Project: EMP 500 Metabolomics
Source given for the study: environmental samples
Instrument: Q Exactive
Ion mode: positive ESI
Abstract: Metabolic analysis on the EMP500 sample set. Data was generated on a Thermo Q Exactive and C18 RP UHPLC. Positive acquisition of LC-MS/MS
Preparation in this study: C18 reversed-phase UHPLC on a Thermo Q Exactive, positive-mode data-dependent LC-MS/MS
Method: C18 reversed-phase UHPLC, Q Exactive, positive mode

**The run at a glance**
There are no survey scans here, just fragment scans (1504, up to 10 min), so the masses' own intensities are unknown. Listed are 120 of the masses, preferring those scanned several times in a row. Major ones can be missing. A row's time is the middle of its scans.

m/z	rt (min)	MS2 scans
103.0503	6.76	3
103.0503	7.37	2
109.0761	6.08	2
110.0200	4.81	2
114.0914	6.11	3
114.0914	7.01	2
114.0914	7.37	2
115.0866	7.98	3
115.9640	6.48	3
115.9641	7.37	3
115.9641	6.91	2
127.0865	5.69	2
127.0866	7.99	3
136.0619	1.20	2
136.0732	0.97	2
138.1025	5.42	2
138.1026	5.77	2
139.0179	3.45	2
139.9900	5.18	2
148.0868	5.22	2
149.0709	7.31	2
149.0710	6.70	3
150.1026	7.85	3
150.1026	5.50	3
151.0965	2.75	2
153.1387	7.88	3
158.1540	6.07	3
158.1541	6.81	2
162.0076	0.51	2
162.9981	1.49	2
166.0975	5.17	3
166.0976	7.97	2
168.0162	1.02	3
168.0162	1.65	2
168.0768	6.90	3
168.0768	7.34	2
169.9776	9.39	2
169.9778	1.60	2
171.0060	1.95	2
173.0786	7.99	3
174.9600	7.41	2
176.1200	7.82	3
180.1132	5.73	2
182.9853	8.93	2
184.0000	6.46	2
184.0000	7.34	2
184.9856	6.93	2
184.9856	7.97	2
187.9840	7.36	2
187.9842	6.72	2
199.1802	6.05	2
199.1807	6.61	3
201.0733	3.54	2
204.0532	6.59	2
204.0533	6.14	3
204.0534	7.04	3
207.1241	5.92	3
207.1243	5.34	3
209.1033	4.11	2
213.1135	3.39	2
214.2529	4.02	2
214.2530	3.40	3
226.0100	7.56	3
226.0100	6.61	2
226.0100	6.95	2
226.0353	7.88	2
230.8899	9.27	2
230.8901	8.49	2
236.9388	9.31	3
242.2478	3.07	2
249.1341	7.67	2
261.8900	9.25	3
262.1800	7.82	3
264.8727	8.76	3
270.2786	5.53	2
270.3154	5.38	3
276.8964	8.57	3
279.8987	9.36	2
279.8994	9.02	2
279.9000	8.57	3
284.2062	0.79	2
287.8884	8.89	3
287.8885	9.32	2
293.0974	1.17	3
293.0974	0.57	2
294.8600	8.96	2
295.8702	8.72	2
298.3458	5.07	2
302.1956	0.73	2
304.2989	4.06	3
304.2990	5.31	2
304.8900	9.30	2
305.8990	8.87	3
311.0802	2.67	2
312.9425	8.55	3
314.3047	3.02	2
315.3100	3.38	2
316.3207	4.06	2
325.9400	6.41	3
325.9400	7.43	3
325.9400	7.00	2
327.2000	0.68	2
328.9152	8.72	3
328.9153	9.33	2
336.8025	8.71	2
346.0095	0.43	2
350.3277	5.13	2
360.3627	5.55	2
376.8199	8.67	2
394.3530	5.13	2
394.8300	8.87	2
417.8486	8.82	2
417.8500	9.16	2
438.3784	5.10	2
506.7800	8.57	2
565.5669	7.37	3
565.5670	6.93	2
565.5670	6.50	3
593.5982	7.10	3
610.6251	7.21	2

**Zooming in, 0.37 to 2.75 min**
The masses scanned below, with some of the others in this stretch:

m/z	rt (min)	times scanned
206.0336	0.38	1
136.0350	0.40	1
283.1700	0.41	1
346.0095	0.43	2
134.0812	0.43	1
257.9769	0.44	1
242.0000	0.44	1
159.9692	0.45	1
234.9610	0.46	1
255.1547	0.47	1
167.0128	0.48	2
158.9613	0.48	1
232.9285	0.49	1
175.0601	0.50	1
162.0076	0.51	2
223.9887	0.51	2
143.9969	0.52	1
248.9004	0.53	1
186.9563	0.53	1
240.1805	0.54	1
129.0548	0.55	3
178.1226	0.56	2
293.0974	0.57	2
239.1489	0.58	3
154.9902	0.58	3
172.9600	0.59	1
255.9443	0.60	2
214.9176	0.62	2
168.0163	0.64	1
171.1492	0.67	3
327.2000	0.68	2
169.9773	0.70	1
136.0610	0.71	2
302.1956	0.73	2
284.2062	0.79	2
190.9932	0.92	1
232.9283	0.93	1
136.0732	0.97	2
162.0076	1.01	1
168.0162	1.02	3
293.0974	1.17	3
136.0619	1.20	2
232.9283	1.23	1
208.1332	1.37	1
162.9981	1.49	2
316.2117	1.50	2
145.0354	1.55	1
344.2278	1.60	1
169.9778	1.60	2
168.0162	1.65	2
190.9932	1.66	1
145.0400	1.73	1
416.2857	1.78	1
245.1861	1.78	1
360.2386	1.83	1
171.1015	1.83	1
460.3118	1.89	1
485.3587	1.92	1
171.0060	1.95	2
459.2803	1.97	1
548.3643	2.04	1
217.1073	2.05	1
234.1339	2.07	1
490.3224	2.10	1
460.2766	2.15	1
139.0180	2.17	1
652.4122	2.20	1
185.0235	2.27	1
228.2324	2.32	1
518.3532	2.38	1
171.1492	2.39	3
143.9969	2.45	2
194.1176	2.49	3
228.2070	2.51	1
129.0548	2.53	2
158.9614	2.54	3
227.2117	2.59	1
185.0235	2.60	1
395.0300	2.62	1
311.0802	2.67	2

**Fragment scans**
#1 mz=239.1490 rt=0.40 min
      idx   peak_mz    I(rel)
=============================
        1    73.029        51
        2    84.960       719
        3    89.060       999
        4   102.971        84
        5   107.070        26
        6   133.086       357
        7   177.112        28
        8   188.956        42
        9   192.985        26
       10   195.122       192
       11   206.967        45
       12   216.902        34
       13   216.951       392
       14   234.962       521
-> [M+H]+ of C10H22O6; probably pentaethylene glycol, OCCOCCOCCOCCOCCO or a near isomer. Much of the strong signal is not assigned to this ion.

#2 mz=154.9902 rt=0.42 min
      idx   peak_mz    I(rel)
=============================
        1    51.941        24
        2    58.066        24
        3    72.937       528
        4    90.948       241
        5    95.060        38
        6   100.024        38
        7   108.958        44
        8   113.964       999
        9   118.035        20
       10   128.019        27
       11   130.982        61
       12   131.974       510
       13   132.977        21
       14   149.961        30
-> Likely inorganic or metal-containing ion.

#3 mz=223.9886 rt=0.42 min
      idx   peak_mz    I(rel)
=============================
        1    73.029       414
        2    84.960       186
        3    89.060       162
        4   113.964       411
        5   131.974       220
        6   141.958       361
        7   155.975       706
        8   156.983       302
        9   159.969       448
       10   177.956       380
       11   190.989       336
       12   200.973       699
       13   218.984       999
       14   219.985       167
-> Likely inorganic or metal-containing ion.

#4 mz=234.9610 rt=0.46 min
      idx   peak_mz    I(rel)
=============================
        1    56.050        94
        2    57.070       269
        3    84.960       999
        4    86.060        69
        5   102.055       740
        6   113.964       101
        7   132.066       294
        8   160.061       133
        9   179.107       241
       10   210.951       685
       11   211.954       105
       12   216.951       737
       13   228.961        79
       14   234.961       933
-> Likely inorganic or metal-containing ion. This scan alone may not settle the call.

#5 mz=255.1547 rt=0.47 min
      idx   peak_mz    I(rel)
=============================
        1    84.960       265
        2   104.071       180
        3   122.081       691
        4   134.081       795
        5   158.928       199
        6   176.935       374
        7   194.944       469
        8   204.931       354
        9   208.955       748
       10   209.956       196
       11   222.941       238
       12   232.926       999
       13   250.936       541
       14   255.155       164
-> Ion formula probably C9H23N2O6+. This scan alone may not settle the call. Much of the strong signal is not assigned to this ion.

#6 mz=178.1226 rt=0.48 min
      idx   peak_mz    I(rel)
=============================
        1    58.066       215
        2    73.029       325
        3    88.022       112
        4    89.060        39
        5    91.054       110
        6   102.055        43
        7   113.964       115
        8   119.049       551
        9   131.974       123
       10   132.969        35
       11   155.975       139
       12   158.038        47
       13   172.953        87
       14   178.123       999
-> Ion formula probably C11H16NO+.

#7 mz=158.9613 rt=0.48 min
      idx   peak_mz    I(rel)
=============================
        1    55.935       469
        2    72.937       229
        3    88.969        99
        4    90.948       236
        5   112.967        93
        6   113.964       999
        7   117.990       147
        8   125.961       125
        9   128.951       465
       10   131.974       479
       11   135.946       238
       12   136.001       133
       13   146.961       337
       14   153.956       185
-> Likely salt cluster ion.

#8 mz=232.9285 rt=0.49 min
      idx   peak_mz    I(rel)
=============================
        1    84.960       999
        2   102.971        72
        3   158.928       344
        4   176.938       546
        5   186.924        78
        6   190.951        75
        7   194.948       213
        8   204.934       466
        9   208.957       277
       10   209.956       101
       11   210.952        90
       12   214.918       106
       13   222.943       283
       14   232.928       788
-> Likely inorganic or metal-containing ion.

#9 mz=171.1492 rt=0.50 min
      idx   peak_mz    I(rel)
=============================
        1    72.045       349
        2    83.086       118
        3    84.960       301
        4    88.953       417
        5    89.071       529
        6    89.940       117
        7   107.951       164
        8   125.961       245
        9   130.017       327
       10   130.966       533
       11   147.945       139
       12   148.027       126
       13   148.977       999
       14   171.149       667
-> Ion formula probably C9H19N2O+. Much of the strong signal is not assigned to this ion.

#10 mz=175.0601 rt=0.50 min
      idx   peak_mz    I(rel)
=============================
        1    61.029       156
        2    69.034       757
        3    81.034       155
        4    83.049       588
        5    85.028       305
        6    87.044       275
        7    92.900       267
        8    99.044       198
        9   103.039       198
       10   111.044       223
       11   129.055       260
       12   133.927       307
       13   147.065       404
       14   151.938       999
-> Losses from the precursor: CO to 147.065, CH2O2 to 129.055, CH2O2 + H2O to 111.044. Small ions: 129.055 C6H9O3+, 111.044 C6H7O2+, 103.039 C4H7O3+, 99.044 C5H7O2+, 87.044 C4H7O2+, 85.028 C4H5O2+, 83.049 C5H7O+, 81.034 C5H5O+, 69.034 C4H5O+, 61.029 C2H5O2+.

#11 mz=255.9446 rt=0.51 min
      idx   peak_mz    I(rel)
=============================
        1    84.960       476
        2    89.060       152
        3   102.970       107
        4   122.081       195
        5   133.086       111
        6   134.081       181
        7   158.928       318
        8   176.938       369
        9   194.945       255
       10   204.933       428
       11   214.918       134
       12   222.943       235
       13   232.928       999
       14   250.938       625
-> Likely inorganic or metal-containing ion.

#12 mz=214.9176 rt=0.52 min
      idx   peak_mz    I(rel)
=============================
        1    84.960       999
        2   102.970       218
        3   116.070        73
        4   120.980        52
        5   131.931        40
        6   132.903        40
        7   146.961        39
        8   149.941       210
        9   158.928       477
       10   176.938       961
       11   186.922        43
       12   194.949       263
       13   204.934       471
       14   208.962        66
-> Likely inorganic or metal-containing ion.

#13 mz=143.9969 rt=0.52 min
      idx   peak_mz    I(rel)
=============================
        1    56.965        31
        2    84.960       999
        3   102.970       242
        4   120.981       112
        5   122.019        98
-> Likely inorganic or metal-containing ion.

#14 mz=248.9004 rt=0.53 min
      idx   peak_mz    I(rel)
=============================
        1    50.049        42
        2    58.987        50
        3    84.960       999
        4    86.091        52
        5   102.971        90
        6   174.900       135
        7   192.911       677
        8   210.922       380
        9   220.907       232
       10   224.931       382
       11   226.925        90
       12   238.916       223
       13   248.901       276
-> Likely inorganic or metal-containing ion.

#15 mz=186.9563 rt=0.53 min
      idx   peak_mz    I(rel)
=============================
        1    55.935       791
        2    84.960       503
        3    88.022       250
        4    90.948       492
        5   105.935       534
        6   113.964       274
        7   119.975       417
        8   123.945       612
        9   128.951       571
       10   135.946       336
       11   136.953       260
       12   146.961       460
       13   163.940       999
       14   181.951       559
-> Likely inorganic or metal-containing ion.

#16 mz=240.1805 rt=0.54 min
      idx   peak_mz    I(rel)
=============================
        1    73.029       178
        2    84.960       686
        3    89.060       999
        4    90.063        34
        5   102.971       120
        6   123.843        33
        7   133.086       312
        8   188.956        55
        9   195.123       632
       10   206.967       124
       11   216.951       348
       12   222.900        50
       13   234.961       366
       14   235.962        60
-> Tentatively 3,6,9,12-Tetraoxatetradecan-1-ol, CCOCCOCCOCCOCCO (C10H22O5, [M+NH4]+). Much of the strong signal is not assigned to this ion.

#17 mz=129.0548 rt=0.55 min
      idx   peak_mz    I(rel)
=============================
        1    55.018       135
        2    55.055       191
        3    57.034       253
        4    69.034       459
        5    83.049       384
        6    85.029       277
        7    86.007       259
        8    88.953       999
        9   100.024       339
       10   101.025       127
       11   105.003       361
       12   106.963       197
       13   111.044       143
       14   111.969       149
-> Ion formula C6H9O3+; adduct and structure open. Possibly formed in the source.

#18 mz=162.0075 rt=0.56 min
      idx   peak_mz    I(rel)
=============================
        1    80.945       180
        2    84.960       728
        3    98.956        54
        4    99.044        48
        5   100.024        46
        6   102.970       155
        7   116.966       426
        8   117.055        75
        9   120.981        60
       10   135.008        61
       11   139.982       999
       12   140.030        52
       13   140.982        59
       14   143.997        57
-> Likely inorganic or metal-containing ion.

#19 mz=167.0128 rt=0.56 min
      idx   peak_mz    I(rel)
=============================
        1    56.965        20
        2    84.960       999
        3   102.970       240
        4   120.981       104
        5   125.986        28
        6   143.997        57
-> Likely inorganic or metal-containing ion.

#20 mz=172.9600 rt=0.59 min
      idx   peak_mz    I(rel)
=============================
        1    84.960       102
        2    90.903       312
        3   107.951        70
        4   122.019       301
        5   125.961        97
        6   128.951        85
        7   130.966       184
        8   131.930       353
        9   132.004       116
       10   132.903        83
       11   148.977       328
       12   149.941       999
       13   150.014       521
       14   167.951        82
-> Likely inorganic or metal-containing ion.

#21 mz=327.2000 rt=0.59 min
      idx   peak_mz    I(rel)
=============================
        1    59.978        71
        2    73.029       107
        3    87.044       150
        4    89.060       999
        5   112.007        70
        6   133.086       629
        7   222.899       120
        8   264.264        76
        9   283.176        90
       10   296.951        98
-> Likely heptaethylene glycol, OCCOCCOCCOCCOCCOCCOCCO (C14H30O8, [M+H]+). Likely class: Organooxygen compounds.
Possible structures for C14H30O8 [M+H]+ (probability):
  0.72 heptaethylene glycol, OCCOCCOCCOCCOCCOCCOCCO
  0.28 not listed
Peaks:
  73.029: C3H5O2+
  87.044: C4H7O2+
  89.060: C4H9O2+ (*CCOCCO)
  133.086: C6H13O3+ (*CCOCCOCCO)
  283.176: C12H27O7+

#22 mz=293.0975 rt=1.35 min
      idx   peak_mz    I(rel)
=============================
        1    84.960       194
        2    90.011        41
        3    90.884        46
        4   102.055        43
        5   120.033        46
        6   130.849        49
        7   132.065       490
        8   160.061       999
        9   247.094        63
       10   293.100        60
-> Likely EDTA, O=C(O)CN(CCN(CC(=O)O)CC(=O)O)CC(=O)O (C10H16N2O8, [M+H]+). Likely class: Carboxylic acids and derivatives.
Possible structures for C10H16N2O8 [M+H]+ (probability):
  0.82 EDTA, O=C(O)CN(CCN(CC(=O)O)CC(=O)O)CC(=O)O
  0.18 not listed
Peaks:
  102.055: C4H8NO2+
  132.065: C5H10NO3+
  160.061: C6H10NO4+ (*CCN(CC(=O)O)CC(=O)O)
  247.094: C9H15N2O6+
  293.100: C10H17N2O8+ (precursor)

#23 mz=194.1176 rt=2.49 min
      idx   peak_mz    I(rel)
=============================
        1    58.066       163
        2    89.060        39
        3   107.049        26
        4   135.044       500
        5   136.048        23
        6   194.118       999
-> C11H16NO2+; most likely C11H16NO2 as [M]+. No structure assigned.
Possible structures for C11H16NO2 [M]+ (probability):
  0.57 (4-carboxyphenyl)methyl-trimethylazanium, C[N+](C)(C)Cc1ccc(C(=O)O)cc1
  0.06 (3-carboxyphenyl)methyl-trimethylazanium, C[N+](C)(C)Cc1cccc(C(=O)O)c1
  0.37 not listed
Peaks:
  58.066: C3H8N+
  107.049: C7H7O+
  135.044: C8H7O2+
  194.118: C11H16NO2+ (precursor)

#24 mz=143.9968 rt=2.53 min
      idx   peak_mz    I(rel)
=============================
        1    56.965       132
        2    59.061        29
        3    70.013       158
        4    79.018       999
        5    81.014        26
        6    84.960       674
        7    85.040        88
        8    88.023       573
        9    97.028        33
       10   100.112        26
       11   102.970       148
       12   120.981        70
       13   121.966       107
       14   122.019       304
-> Small ions: 79.018 C5H3O+.

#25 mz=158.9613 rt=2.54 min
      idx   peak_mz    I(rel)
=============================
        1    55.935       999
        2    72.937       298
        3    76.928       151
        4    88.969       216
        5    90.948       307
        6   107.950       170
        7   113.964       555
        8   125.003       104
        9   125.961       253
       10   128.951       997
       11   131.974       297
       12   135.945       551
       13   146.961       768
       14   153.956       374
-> Likely salt cluster ion.

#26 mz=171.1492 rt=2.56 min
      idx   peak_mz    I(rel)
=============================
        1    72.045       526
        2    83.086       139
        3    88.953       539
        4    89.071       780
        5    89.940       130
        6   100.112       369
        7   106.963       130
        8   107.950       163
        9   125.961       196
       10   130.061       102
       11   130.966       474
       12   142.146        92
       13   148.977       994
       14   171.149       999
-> C9H19N2O+; most likely C9H18N2O as [M+H]+. No structure assigned.

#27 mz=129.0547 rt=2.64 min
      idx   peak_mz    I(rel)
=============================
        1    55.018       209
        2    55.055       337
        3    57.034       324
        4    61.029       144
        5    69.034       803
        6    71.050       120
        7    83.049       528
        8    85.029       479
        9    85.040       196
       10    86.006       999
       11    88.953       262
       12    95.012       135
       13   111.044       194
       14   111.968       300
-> Losses from the precursor: H2O to 111.044, CH2O2 to 83.049, C2H4O2 to 69.034, C2H2O3 to 55.055. Small ions: 111.044 C6H7O2+, 85.040 C3H5N2O+, 85.029 C4H5O2+, 83.049 C5H7O+, 71.050 C4H7O+, 69.034 C4H5O+, 61.029 C2H5O2+, 57.034 C3H5O+, 55.055 C4H7+, 55.018 C3H3O+.

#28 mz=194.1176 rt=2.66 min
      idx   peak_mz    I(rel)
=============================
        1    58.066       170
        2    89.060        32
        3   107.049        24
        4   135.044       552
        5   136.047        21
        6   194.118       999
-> C11H16NO2+; most likely C11H16NO2 as [M]+. No structure assigned.
Possible structures for C11H16NO2 [M]+ (probability):
  0.57 (4-carboxyphenyl)methyl-trimethylazanium, C[N+](C)(C)Cc1ccc(C(=O)O)cc1
  0.06 (3-carboxyphenyl)methyl-trimethylazanium, C[N+](C)(C)Cc1cccc(C(=O)O)c1
  0.37 not listed
Peaks:
  58.066: C3H8N+
  107.049: C7H7O+
  135.044: C8H7O2+
  194.118: C11H16NO2+ (precursor)

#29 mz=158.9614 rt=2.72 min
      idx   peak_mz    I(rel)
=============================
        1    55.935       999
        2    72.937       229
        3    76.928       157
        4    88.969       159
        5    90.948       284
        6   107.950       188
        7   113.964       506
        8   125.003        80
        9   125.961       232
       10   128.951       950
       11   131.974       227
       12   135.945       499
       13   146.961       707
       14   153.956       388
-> Likely salt cluster ion.

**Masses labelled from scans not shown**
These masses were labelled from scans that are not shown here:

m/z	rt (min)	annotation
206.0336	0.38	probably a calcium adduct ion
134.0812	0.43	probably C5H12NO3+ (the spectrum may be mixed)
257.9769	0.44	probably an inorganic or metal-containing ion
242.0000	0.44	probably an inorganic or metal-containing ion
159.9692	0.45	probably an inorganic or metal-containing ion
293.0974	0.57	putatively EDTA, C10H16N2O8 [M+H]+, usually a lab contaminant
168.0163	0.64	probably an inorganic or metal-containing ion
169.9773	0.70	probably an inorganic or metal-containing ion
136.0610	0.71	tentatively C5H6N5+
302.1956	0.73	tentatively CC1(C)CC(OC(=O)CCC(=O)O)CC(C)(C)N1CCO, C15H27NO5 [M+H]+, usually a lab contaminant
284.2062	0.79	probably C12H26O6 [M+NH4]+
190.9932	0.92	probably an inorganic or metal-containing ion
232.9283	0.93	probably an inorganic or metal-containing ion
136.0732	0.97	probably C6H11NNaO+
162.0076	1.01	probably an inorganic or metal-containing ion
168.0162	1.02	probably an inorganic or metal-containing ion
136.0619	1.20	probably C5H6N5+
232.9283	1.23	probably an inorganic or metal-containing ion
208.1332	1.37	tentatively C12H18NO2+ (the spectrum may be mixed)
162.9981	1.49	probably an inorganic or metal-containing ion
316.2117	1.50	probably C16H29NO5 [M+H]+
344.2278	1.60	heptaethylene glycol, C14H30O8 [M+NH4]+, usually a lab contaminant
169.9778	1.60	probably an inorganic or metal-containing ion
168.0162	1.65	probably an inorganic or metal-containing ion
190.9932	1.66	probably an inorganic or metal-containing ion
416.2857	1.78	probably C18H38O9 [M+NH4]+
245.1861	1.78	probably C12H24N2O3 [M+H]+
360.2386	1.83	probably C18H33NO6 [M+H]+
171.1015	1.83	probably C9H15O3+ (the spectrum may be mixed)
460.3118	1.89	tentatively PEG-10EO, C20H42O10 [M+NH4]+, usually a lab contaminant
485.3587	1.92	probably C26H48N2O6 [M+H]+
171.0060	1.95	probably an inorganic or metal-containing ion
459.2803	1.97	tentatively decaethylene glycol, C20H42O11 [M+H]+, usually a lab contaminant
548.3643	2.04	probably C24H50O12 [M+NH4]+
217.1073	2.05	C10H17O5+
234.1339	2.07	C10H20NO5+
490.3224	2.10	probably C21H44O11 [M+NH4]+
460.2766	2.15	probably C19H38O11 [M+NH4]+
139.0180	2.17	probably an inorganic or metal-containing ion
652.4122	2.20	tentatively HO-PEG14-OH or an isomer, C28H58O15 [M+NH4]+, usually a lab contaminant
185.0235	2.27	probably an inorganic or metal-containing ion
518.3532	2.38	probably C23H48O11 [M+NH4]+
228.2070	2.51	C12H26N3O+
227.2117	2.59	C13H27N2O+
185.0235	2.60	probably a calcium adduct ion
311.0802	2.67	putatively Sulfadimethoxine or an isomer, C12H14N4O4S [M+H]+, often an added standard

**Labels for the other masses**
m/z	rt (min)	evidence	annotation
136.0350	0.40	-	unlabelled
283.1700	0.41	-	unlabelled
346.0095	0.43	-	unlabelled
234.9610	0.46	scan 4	probably an inorganic or metal-containing ion
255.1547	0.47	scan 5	tentatively C9H23N2O6+ (the spectrum may be mixed)
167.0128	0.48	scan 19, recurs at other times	probably an inorganic or metal-containing ion (perhaps background, or a peak's tail)
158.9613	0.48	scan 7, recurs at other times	probably a salt cluster ion (perhaps background, or a peak's tail)
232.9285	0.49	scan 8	probably an inorganic or metal-containing ion
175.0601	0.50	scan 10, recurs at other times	unlabelled (perhaps background, or a peak's tail)
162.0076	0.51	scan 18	probably an inorganic or metal-containing ion
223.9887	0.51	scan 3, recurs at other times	probably an inorganic or metal-containing ion (perhaps background, or a peak's tail)
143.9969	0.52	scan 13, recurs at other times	probably an inorganic or metal-containing ion (perhaps background, or a peak's tail)
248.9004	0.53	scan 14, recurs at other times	probably an inorganic or metal-containing ion (perhaps background, or a peak's tail)
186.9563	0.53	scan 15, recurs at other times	probably an inorganic or metal-containing ion (perhaps background, or a peak's tail)
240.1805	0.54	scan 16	tentatively 3,6,9,12-Tetraoxatetradecan-1-ol, C10H22O5 [M+NH4]+ (the spectrum may be mixed), usually a lab contaminant
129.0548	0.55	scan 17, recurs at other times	probably C6H9O3+ (perhaps background, or a peak's tail)
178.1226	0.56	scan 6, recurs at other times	tentatively C11H16NO+ (perhaps background, or a peak's tail)
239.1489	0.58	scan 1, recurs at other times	likely pentaethylene glycol or an isomer, C10H22O6 [M+H]+ (the spectrum may be mixed), usually a lab contaminant (perhaps background, or a peak's tail)
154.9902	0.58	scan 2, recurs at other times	probably an inorganic or metal-containing ion (perhaps background, or a peak's tail)
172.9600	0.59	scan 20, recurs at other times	probably an inorganic or metal-containing ion (perhaps background, or a peak's tail)
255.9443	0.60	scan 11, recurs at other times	probably an inorganic or metal-containing ion (perhaps background, or a peak's tail)
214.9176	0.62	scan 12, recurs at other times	probably an inorganic or metal-containing ion (perhaps background, or a peak's tail)
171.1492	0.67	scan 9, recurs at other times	tentatively C9H19N2O+ (the spectrum may be mixed) (perhaps background, or a peak's tail)
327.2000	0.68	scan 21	likely heptaethylene glycol, C14H30O8 [M+H]+, usually a lab contaminant
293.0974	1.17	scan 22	likely EDTA, C10H16N2O8 [M+H]+, usually a lab contaminant
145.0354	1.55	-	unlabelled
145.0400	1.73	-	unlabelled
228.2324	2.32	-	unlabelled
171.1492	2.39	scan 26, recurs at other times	probably C9H18N2O [M+H]+ (perhaps background, or a peak's tail)
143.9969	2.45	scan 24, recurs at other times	unlabelled (perhaps background, or a peak's tail)
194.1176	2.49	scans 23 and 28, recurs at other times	probably C11H16NO2 [M]+ (perhaps background, or a peak's tail)
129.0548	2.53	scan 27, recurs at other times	unlabelled (perhaps background, or a peak's tail)
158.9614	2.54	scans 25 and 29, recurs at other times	probably a salt cluster ion (perhaps background, or a peak's tail)
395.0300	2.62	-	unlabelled